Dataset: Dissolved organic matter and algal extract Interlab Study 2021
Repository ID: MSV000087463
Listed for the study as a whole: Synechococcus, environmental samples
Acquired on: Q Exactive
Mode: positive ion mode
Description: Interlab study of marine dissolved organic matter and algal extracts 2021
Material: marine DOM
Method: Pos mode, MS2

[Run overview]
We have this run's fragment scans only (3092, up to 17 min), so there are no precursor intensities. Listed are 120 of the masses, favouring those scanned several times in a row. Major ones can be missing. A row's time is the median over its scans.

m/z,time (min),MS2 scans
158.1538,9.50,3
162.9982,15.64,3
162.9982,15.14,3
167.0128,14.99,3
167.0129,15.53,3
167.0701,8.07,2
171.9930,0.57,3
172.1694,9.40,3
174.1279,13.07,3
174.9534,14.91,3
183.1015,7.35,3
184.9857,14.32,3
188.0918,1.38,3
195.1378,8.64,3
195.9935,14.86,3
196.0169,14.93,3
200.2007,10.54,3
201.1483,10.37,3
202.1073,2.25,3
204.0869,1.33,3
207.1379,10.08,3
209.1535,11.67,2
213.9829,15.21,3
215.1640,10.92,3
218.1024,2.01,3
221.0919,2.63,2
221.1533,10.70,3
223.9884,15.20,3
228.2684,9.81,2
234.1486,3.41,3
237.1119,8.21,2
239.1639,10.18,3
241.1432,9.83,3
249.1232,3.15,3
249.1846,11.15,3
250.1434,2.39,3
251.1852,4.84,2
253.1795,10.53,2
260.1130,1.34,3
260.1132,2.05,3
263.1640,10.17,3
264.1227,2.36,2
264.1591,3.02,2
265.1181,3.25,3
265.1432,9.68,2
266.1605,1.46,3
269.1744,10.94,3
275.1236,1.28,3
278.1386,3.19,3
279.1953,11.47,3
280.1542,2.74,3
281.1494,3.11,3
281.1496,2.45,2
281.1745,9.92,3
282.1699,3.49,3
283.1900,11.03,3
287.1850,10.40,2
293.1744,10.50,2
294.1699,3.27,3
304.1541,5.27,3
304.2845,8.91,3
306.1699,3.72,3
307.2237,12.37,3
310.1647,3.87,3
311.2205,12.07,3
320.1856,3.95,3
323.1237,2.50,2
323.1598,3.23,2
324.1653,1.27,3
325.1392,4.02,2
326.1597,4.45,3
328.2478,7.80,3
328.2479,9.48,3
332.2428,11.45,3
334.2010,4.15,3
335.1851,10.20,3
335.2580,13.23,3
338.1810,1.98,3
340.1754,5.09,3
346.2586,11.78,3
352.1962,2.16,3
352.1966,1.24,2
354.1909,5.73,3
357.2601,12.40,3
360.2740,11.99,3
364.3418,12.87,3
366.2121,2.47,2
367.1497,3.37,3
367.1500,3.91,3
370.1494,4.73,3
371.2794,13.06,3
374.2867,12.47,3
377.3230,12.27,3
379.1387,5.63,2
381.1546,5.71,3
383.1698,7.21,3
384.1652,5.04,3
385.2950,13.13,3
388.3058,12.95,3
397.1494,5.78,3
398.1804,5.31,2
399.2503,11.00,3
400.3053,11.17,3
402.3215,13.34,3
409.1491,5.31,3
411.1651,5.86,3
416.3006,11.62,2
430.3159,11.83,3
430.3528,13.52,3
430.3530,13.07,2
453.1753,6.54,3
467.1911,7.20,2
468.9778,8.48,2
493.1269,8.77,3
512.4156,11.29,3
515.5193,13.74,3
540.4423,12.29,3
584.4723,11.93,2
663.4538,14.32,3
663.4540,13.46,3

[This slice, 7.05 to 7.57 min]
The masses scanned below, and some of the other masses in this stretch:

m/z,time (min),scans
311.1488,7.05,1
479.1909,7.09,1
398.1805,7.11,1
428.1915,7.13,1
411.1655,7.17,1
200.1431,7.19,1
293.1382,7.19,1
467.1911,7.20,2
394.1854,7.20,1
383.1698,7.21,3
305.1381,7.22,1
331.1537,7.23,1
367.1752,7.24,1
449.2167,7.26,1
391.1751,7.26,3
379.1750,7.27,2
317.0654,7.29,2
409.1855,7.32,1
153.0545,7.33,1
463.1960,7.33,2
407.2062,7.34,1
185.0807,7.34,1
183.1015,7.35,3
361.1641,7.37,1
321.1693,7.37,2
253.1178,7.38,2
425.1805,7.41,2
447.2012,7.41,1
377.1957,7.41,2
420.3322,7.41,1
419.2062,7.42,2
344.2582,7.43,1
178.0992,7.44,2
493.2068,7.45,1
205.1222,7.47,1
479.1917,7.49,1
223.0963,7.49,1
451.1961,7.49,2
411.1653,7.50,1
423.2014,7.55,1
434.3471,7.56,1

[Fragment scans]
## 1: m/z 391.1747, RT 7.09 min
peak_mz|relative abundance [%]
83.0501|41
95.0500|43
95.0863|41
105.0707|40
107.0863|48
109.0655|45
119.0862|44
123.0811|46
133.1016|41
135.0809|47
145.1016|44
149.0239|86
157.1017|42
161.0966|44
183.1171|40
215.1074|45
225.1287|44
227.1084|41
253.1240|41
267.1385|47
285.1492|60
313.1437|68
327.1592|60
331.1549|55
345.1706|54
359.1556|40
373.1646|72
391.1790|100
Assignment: Likely formula C21H26O7 ([M+H]+, ion C21H27O7+). A better scan would help confirm this.
Assigned peaks:
  391.1790 = C21H27O7+ (precursor)
  345.1706 = C20H25O5+ loss of CH2O2
  331.1549 = C19H23O5+ loss of C2H4O2
  327.1592 = C20H23O4+ loss of CH2O2 + H2O
  313.1437 = C19H21O4+ loss of C2H6O3
  285.1492 = C18H21O3+ loss of C3H6O4
  267.1385 = C18H19O2+ loss of C3H8O5
  253.1240 = C17H17O2+ loss of C4H10O5
  227.1084 = C15H15O2+ loss of C6H12O5
  225.1287 = C16H17O+ loss of C5H10O6
  215.1074 = C14H15O2+ loss of C7H12O5
  183.1171 = C14H15+
  161.0966 = C11H13O+
  157.1017 = C12H13+
  149.0239 = C8H5O3+
  119.0862 = C9H11+
  109.0655 = C7H9O+
  107.0863 = C8H11+
  105.0707 = C8H9+
  95.0863 = C7H11+
  95.0500 = C6H7O+
  83.0501 = C5H7O+

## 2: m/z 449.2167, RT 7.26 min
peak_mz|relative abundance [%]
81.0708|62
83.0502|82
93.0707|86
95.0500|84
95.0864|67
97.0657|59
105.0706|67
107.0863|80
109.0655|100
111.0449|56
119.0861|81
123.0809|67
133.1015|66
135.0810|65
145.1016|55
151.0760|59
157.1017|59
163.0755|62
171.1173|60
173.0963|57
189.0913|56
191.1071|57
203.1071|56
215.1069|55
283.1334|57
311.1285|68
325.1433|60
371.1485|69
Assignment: Likely formula C24H32O8 ([M+H]+, ion C24H33O8+).
Assigned peaks:
  283.1334 = C18H19O3+ loss of C6H14O5
  215.1069 = C14H15O2+
  203.1071 = C13H15O2+
  191.1071 = C12H15O2+
  189.0913 = C12H13O2+
  173.0963 = C12H13O+
  171.1173 = C13H15+
  163.0755 = C10H11O2+
  157.1017 = C12H13+
  151.0760 = C9H11O2+
  119.0861 = C9H11+
  111.0449 = C6H7O2+
  109.0655 = C7H9O+
  107.0863 = C8H11+
  105.0706 = C8H9+
  97.0657 = C6H9O+
  95.0864 = C7H11+
  95.0500 = C6H7O+
  93.0707 = C7H9+
  83.0502 = C5H7O+
  81.0708 = C6H9+

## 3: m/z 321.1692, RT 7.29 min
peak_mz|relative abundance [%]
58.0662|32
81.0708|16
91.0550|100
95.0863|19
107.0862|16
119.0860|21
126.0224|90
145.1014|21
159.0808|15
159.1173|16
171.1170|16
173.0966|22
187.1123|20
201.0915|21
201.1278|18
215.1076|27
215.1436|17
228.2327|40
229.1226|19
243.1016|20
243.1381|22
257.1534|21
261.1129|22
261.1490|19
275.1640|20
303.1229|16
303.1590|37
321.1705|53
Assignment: Likely formula C18H24O5 ([M+H]+, ion C18H25O5+).
Assigned peaks:
  321.1705 = C18H25O5+ (precursor)
  261.1490 = C16H21O3+ loss of C2H4O2
  261.1129 = C15H17O4+ loss of C3H8O
  243.1381 = C16H19O2+ loss of C2H6O3
  229.1226 = C15H17O2+ loss of C3H8O3
  215.1436 = C15H19O+ loss of C3H6O4
  215.1076 = C14H15O2+ loss of C4H10O3
  201.1278 = C14H17O+ loss of C4H8O4
  201.0915 = C13H13O2+ loss of C5H12O3
  187.1123 = C13H15O+ loss of C5H10O4
  173.0966 = C12H13O+ loss of C6H12O4
  171.1170 = C13H15+ loss of C5H10O5
  159.1173 = C12H15+ loss of C6H10O5
  159.0808 = C11H11O+ loss of C7H14O4
  119.0860 = C9H11+
  107.0862 = C8H11+
  95.0863 = C7H11+
  91.0550 = C7H7+
  81.0708 = C6H9+

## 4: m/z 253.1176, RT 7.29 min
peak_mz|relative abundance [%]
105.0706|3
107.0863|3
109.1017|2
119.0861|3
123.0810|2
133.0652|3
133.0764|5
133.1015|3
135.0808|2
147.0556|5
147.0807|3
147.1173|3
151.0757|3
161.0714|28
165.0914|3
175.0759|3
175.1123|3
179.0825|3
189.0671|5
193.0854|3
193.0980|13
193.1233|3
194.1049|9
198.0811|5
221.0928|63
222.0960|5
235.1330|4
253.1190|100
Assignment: Likely formula C12H16N2O4 ([M+H]+, ion C12H17N2O4+).
Assigned peaks:
  253.1190 = C12H17N2O4+ (precursor)
  221.0928 = C11H13N2O3+ loss of CH4O
  194.1049 = C10H14N2O2+•
  193.0980 = C10H13N2O2+ loss of C2H4O2
  189.0671 = C10H9N2O2+
  179.0825 = C9H11N2O2+ loss of C3H6O2
  175.0759 = C11H11O2+ loss of CH6N2O2
  165.0914 = C10H13O2+ loss of C2H4N2O2
  161.0714 = C9H9N2O+ loss of C3H8O3
  151.0757 = C9H11O2+ loss of C3H6N2O2
  147.1173 = C11H15+ loss of CH2N2O4
  147.0807 = C10H11O+ loss of C2H6N2O3
  147.0556 = C8H7N2O+ loss of C4H10O3
  133.0764 = C8H9N2+ loss of C4H8O4
  133.0652 = C9H9O+ loss of C3H8N2O3
  119.0861 = C9H11+ loss of C3H6N2O4
  107.0863 = C8H11+ loss of C4H6N2O4
  105.0706 = C8H9+ loss of C4H8N2O4
Candidates for C12H16N2O4 [M+H]+, with the chance of each:
  methyl 3-[5-(3-methoxy-3-oxopropyl)pyrazin-2-yl]propanoate, COC(=O)CCc1cnc(CCC(=O)OC)cn1: 0.11
  other: 0.89

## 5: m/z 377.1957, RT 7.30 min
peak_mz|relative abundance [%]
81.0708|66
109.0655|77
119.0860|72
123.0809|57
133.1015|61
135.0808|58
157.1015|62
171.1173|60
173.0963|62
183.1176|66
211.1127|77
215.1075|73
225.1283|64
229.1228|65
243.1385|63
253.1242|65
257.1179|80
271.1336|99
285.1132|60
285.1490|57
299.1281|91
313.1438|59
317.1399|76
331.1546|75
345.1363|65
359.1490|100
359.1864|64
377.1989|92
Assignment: Likely formula C21H28O6 ([M+H]+, ion C21H29O6+).
Assigned peaks:
  377.1989 = C21H29O6+ (precursor)
  359.1864 = C21H27O5+ loss of H2O
  331.1546 = C19H23O5+ loss of C2H6O
  317.1399 = C18H21O5+ loss of C3H8O
  313.1438 = C19H21O4+
  299.1281 = C18H19O4+
  285.1490 = C18H21O3+ loss of C3H8O3
  271.1336 = C17H19O3+ loss of C4H10O3
  257.1179 = C16H17O3+ loss of C5H12O3
  243.1385 = C16H19O2+ loss of C5H10O4
  229.1228 = C15H17O2+ loss of C6H12O4
  225.1283 = C16H17O+ loss of C5H12O5
  215.1075 = C14H15O2+ loss of C7H14O4
  211.1127 = C15H15O+ loss of C6H14O5
  183.1176 = C14H15+ loss of C7H14O6
  173.0963 = C12H13O+
  171.1173 = C13H15+
  157.1015 = C12H13+
  119.0860 = C9H11+
  109.0655 = C7H9O+
  81.0708 = C6H9+

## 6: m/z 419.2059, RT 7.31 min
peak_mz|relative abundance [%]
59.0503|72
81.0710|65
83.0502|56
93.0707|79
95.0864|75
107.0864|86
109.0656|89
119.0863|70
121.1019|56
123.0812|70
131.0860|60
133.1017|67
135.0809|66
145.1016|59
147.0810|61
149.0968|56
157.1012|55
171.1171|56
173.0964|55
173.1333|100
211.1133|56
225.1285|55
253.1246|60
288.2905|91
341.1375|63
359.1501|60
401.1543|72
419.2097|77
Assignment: Composition C23H31O7+; not identified further.
Assigned peaks:
  419.2097 = C23H31O7+ (precursor)
  359.1501 = C20H23O6+ loss of C3H8O
  253.1246 = C17H17O2+ loss of C6H14O5
  225.1285 = C16H17O+ loss of C7H14O6
  211.1133 = C15H15O+
  173.1333 = C13H17+
  173.0964 = C12H13O+
  171.1171 = C13H15+
  157.1012 = C12H13+
  149.0968 = C10H13O+
  147.0810 = C10H11O+
  131.0860 = C10H11+
  119.0863 = C9H11+
  109.0656 = C7H9O+
  107.0864 = C8H11+
  95.0864 = C7H11+
  93.0707 = C7H9+
  83.0502 = C5H7O+
  81.0710 = C6H9+
  59.0503 = C3H7O+

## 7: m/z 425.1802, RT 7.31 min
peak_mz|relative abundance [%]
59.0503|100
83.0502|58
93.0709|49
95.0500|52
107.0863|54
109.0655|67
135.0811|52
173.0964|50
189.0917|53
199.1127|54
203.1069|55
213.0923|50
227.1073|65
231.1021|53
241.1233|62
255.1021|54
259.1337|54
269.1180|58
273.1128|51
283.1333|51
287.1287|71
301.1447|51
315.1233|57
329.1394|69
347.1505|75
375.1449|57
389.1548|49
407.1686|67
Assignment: Composition C21H29O9+; not identified further.
Assigned peaks:
  375.1449 = C20H23O7+
  347.1505 = C19H23O6+ loss of C2H6O3
  329.1394 = C19H21O5+
  315.1233 = C18H19O5+
  301.1447 = C18H21O4+ loss of C3H8O5
  287.1287 = C17H19O4+ loss of C4H10O5
  283.1333 = C18H19O3+
  273.1128 = C16H17O4+ loss of C5H12O5
  259.1337 = C16H19O3+ loss of C5H10O6
  241.1233 = C16H17O2+ loss of C5H12O7
  231.1021 = C14H15O3+ loss of C7H14O6
  227.1073 = C15H15O2+ loss of C6H14O7
  213.0923 = C14H13O2+
  203.1069 = C13H15O2+
  199.1127 = C14H15O+
  189.0917 = C12H13O2+
  173.0964 = C12H13O+
  109.0655 = C7H9O+
  107.0863 = C8H11+
  95.0500 = C6H7O+
  93.0709 = C7H9+
  83.0502 = C5H7O+
  59.0503 = C3H7O+

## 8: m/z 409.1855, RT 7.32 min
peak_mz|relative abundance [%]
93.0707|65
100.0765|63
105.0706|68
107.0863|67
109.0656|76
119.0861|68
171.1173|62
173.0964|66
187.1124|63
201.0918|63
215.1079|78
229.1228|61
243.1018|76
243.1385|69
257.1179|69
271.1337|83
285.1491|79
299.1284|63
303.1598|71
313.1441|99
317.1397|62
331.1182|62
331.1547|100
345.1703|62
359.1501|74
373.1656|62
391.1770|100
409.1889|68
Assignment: Likely formula C21H28O8 ([M+H]+, ion C21H29O8+).
Assigned peaks:
  409.1889 = C21H29O8+ (precursor)
  391.1770 = C21H27O7+ loss of H2O
  373.1656 = C21H25O6+ loss of 2 H2O
  359.1501 = C20H23O6+
  345.1703 = C20H25O5+ loss of CH2O2 + H2O
  331.1547 = C19H23O5+ loss of C2H6O3
  331.1182 = C18H19O6+
  317.1397 = C18H21O5+ loss of C3H8O3
  313.1441 = C19H21O4+
  303.1598 = C18H23O4+ loss of C3H6O4
  299.1284 = C18H19O4+
  285.1491 = C18H21O3+ loss of C3H8O5
  271.1337 = C17H19O3+ loss of C4H10O5
  257.1179 = C16H17O3+ loss of C5H12O5
  243.1385 = C16H19O2+ loss of C5H10O6
  243.1018 = C15H15O3+ loss of C6H14O5
  229.1228 = C15H17O2+ loss of C6H12O6
  215.1079 = C14H15O2+ loss of C7H14O6
  201.0918 = C13H13O2+
  187.1124 = C13H15O+
  173.0964 = C12H13O+
  171.1173 = C13H15+
  119.0861 = C9H11+
  109.0656 = C7H9O+
  107.0863 = C8H11+
  105.0706 = C8H9+
  93.0707 = C7H9+

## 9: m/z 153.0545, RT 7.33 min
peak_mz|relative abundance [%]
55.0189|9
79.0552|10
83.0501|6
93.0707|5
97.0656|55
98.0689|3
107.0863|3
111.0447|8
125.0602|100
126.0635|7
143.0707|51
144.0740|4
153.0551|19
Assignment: Composition C8H9O3+; not identified further.
Assigned peaks:
  153.0551 = C8H9O3+ (precursor)
  125.0602 = C7H9O2+ loss of CO
  111.0447 = C6H7O2+ loss of C2H2O
  97.0656 = C6H9O+ loss of C2O2
  83.0501 = C5H7O+ loss of C3H2O2
  79.0552 = C6H7+ loss of C2H2O3
  55.0189 = C3H3O+ loss of C5H6O2

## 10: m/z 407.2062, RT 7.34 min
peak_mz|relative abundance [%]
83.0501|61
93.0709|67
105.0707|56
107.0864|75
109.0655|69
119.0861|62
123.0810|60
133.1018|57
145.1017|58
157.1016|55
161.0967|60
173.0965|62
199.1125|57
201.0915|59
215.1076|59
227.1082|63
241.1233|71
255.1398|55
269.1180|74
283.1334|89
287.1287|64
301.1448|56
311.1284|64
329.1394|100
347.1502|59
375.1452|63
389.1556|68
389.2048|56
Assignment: Likely formula C22H30O7 ([M+H]+, ion C22H31O7+).
Assigned peaks:
  347.1502 = C19H23O6+ loss of C3H8O
  329.1394 = C19H21O5+
  311.1284 = C19H19O4+
  301.1448 = C18H21O4+ loss of C4H10O3
  287.1287 = C17H19O4+ loss of C5H12O3
  255.1398 = C17H19O2+ loss of C5H12O5
  241.1233 = C16H17O2+ loss of C6H14O5
  227.1082 = C15H15O2+ loss of C7H16O5
  215.1076 = C14H15O2+ loss of C8H16O5
  201.0915 = C13H13O2+
  199.1125 = C14H15O+
  173.0965 = C12H13O+
  161.0967 = C11H13O+
  157.1016 = C12H13+
  119.0861 = C9H11+
  109.0655 = C7H9O+
  107.0864 = C8H11+
  105.0707 = C8H9+
  93.0709 = C7H9+
  83.0501 = C5H7O+

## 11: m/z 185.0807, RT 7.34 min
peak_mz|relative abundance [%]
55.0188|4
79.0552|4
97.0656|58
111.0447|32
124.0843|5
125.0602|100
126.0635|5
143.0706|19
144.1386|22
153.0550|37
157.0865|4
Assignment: Composition C9H13O4+; not identified further.
Assigned peaks:
  157.0865 = C8H13O3+ loss of CO
  153.0550 = C8H9O3+ loss of CH4O
  143.0706 = C7H11O3+ loss of C2H2O
  125.0602 = C7H9O2+ loss of C2H4O2
  111.0447 = C6H7O2+ loss of C3H6O2
  97.0656 = C6H9O+ loss of C3H4O3
  55.0188 = C3H3O+ loss of C6H10O3

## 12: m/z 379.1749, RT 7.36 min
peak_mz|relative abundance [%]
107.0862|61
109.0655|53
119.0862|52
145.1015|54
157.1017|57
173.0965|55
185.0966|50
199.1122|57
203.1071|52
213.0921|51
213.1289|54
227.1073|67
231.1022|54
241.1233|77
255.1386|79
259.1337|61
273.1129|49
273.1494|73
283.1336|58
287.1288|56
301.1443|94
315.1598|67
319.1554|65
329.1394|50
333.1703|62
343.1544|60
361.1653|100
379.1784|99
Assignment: Likely formula C20H26O7 ([M+H]+, ion C20H27O7+).
Assigned peaks:
  379.1784 = C20H27O7+ (precursor)
  361.1653 = C20H25O6+ loss of H2O
  343.1544 = C20H23O5+ loss of 2 H2O
  333.1703 = C19H25O5+ loss of CH2O2
  329.1394 = C19H21O5+
  319.1554 = C18H23O5+ loss of C2H4O2
  315.1598 = C19H23O4+ loss of CH2O2 + H2O
  301.1443 = C18H21O4+ loss of C2H6O3
  287.1288 = C17H19O4+ loss of C3H8O3
  283.1336 = C18H19O3+
  273.1494 = C17H21O3+ loss of C3H6O4
  273.1129 = C16H17O4+ loss of C4H10O3
  259.1337 = C16H19O3+ loss of C4H8O4
  255.1386 = C17H19O2+ loss of C3H8O5
  241.1233 = C16H17O2+ loss of C4H10O5
  231.1022 = C14H15O3+ loss of C6H12O4
  227.1073 = C15H15O2+ loss of C5H12O5
  213.1289 = C15H17O+ loss of C5H10O6
  213.0921 = C14H13O2+ loss of C6H14O5
  203.1071 = C13H15O2+ loss of C7H12O5
  199.1122 = C14H15O+ loss of C6H12O6
  185.0966 = C13H13O+ loss of C7H14O6
  173.0965 = C12H13O+
  157.1017 = C12H13+
  119.0862 = C9H11+
  109.0655 = C7H9O+
  107.0862 = C8H11+

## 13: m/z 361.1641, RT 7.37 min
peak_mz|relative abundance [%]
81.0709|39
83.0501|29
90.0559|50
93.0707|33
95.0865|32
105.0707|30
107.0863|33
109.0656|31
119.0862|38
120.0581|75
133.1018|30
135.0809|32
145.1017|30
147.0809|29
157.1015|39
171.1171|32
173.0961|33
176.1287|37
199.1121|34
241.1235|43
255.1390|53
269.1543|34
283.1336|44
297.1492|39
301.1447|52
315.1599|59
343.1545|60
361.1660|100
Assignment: Likely formula C20H24O6 ([M+H]+, ion C20H25O6+).
Assigned peaks:
  361.1660 = C20H25O6+ (precursor)
  343.1545 = C20H23O5+ loss of H2O
  315.1599 = C19H23O4+ loss of CH2O2
  301.1447 = C18H21O4+ loss of C2H4O2
  297.1492 = C19H21O3+ loss of CH2O2 + H2O
  283.1336 = C18H19O3+ loss of C2H6O3
  269.1543 = C18H21O2+ loss of C2H4O4
  255.1390 = C17H19O2+ loss of C3H6O4
  241.1235 = C16H17O2+ loss of C4H8O4
  199.1121 = C14H15O+ loss of C6H10O5
  173.0961 = C12H13O+ loss of C8H12O5
  171.1171 = C13H15+ loss of C7H10O6
  157.1015 = C12H13+
  147.0809 = C10H11O+
  120.0581 = C8H8O+•
  119.0862 = C9H11+
  109.0656 = C7H9O+
  107.0863 = C8H11+
  105.0707 = C8H9+
  95.0865 = C7H11+
  93.0707 = C7H9+
  83.0501 = C5H7O+
  81.0709 = C6H9+

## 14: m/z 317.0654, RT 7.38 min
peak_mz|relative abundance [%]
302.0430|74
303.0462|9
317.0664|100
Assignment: Composition C16H13O7+; not identified further.
Assigned peaks:
  317.0664 = C16H13O7+ (precursor)
  302.0430 = C15H10O7+•

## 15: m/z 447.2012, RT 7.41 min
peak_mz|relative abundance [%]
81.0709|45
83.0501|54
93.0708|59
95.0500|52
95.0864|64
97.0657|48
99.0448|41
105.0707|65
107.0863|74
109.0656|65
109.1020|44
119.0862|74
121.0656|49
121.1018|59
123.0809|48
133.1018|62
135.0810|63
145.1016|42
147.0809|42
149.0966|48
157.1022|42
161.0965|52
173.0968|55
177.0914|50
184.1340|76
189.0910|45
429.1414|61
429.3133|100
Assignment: Likely formula C24H30O8 ([M+H]+, ion C24H31O8+).
Assigned peaks:
  189.0910 = C12H13O2+
  177.0914 = C11H13O2+
  173.0968 = C12H13O+
  161.0965 = C11H13O+
  157.1022 = C12H13+
  149.0966 = C10H13O+
  147.0809 = C10H11O+
  121.0656 = C8H9O+
  119.0862 = C9H11+
  109.1020 = C8H13+
  109.0656 = C7H9O+
  107.0863 = C8H11+
  105.0707 = C8H9+
  99.0448 = C5H7O2+
  97.0657 = C6H9O+
  95.0864 = C7H11+
  95.0500 = C6H7O+
  93.0708 = C7H9+
  83.0501 = C5H7O+
  81.0709 = C6H9+

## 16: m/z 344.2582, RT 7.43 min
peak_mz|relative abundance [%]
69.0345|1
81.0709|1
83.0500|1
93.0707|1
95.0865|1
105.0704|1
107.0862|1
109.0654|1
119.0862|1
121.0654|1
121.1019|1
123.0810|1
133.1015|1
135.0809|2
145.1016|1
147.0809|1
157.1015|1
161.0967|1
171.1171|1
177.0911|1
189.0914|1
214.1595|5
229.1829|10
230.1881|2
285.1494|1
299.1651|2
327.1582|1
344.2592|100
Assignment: Composition C22H34NO2+; not identified further.
Assigned peaks:
  344.2592 = C22H34NO2+ (precursor)
  229.1829 = C16H23N+•
  214.1595 = C15H20N+ loss of C7H14O2
  189.0914 = C12H13O2+ loss of C10H21N
  177.0911 = C11H13O2+ loss of C11H21N
  171.1171 = C13H15+ loss of C9H19NO2
  161.0967 = C11H13O+ loss of C11H21NO
  157.1015 = C12H13+ loss of C10H21NO2
  147.0809 = C10H11O+ loss of C12H23NO
  121.0654 = C8H9O+
  119.0862 = C9H11+
  109.0654 = C7H9O+
  107.0862 = C8H11+
  105.0704 = C8H9+
  95.0865 = C7H11+
  93.0707 = C7H9+
  83.0500 = C5H7O+
  81.0709 = C6H9+
  69.0345 = C4H5O+

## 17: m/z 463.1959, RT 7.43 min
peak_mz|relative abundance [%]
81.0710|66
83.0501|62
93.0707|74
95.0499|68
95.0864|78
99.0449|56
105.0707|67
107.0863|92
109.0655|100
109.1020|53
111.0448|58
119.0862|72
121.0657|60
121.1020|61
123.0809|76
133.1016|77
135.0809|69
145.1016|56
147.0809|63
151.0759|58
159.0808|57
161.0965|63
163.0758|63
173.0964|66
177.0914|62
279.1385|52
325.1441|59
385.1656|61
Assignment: Likely formula C24H30O9 ([M+H]+, ion C24H31O9+).
Assigned peaks:
  385.1656 = C22H25O6+ loss of C2H6O3
  325.1441 = C20H21O4+ loss of C4H10O5
  279.1385 = C19H19O2+ loss of C5H12O7
  177.0914 = C11H13O2+
  173.0964 = C12H13O+
  163.0758 = C10H11O2+
  161.0965 = C11H13O+
  159.0808 = C11H11O+
  151.0759 = C9H11O2+
  147.0809 = C10H11O+
  121.0657 = C8H9O+
  119.0862 = C9H11+
  111.0448 = C6H7O2+
  109.1020 = C8H13+
  109.0655 = C7H9O+
  107.0863 = C8H11+
  105.0707 = C8H9+
  99.0449 = C5H7O2+
  95.0864 = C7H11+
  95.0499 = C6H7O+
  93.0707 = C7H9+
  83.0501 = C5H7O+
  81.0710 = C6H9+

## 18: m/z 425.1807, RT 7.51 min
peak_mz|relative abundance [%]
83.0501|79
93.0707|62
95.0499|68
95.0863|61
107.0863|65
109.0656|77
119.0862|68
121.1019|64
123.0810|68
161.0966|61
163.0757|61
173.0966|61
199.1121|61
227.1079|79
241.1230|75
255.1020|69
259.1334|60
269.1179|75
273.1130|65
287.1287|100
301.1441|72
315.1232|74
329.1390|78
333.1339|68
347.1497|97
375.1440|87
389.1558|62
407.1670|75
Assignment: Composition C21H29O9+; not identified further.
Assigned peaks:
  375.1440 = C20H23O7+
  347.1497 = C19H23O6+ loss of C2H6O3
  333.1339 = C18H21O6+ loss of C3H8O3
  329.1390 = C19H21O5+
  315.1232 = C18H19O5+
  301.1441 = C18H21O4+ loss of C3H8O5
  287.1287 = C17H19O4+ loss of C4H10O5
  273.1130 = C16H17O4+ loss of C5H12O5
  259.1334 = C16H19O3+ loss of C5H10O6
  241.1230 = C16H17O2+ loss of C5H12O7
  227.1079 = C15H15O2+ loss of C6H14O7
  199.1121 = C14H15O+
  173.0966 = C12H13O+
  163.0757 = C10H11O2+
  161.0966 = C11H13O+
  119.0862 = C9H11+
  109.0656 = C7H9O+
  107.0863 = C8H11+
  95.0863 = C7H11+
  95.0499 = C6H7O+
  93.0707 = C7H9+
  83.0501 = C5H7O+

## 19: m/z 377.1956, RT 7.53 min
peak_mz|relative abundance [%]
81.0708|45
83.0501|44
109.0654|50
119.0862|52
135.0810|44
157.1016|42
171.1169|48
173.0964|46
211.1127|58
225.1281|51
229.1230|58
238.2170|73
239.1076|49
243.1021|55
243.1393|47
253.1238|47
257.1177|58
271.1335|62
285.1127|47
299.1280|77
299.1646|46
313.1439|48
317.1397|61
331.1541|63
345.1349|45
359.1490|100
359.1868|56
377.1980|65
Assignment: Likely formula C21H28O6 ([M+H]+, ion C21H29O6+).
Assigned peaks:
  377.1980 = C21H29O6+ (precursor)
  359.1868 = C21H27O5+ loss of H2O
  331.1541 = C19H23O5+ loss of C2H6O
  317.1397 = C18H21O5+ loss of C3H8O
  313.1439 = C19H21O4+
  299.1646 = C19H23O3+ loss of C2H6O3
  299.1280 = C18H19O4+
  271.1335 = C17H19O3+ loss of C4H10O3
  257.1177 = C16H17O3+ loss of C5H12O3
  243.1393 = C16H19O2+ loss of C5H10O4
  243.1021 = C15H15O3+ loss of C6H14O3
  229.1230 = C15H17O2+ loss of C6H12O4
  225.1281 = C16H17O+ loss of C5H12O5
  211.1127 = C15H15O+ loss of C6H14O5
  173.0964 = C12H13O+
  171.1169 = C13H15+
  157.1016 = C12H13+
  119.0862 = C9H11+
  109.0654 = C7H9O+
  83.0501 = C5H7O+
  81.0708 = C6H9+

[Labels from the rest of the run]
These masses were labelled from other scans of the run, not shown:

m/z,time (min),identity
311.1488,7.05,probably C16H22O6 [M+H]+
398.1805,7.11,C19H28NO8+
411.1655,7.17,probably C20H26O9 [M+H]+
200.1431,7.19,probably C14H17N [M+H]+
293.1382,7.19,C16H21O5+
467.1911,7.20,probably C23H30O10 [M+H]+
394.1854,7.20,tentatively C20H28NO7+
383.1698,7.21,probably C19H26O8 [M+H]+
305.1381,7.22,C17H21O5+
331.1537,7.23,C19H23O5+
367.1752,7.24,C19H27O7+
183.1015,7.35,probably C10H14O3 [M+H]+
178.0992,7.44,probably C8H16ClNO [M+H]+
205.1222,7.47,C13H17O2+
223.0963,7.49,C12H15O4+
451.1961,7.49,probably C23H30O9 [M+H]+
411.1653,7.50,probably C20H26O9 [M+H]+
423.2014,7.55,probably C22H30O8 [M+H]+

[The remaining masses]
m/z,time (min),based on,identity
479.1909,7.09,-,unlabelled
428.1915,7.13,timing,probably [M+NH4]+ of the molecule that gives 411.1655 (C20H26O9)
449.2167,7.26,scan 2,probably C24H32O8 [M+H]+
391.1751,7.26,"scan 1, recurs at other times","probably C21H26O7 [M+H]+ (perhaps background, or a peak's tail)"
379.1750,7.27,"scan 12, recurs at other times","probably C20H26O7 [M+H]+ (perhaps background, or a peak's tail)"
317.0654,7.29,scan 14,C16H13O7+
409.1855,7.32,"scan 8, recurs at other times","probably C21H28O8 [M+H]+ (perhaps background, or a peak's tail)"
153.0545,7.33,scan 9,C8H9O3+
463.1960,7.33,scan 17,probably C24H30O9 [M+H]+
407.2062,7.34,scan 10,probably C22H30O7 [M+H]+
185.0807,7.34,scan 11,C9H13O4+
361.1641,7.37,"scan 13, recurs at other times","probably C20H24O6 [M+H]+ (perhaps background, or a peak's tail)"
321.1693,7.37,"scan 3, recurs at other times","probably C18H24O5 [M+H]+ (perhaps background, or a peak's tail)"
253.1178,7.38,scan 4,probably C12H16N2O4 [M+H]+
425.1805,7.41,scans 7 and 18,C21H29O9+
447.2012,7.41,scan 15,probably C24H30O8 [M+H]+
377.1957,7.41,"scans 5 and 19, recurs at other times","probably C21H28O6 [M+H]+ (perhaps background, or a peak's tail)"
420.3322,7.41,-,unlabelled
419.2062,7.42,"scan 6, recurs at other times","C23H31O7+ (perhaps background, or a peak's tail)"
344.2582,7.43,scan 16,C22H34NO2+
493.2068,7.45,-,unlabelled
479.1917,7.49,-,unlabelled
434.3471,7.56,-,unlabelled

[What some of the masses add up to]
- At 7.17 min, 2 masses probably come from one molecule, C20H26O9: 411.1655 [M+H]+ and 428.1915 [M+NH4]+.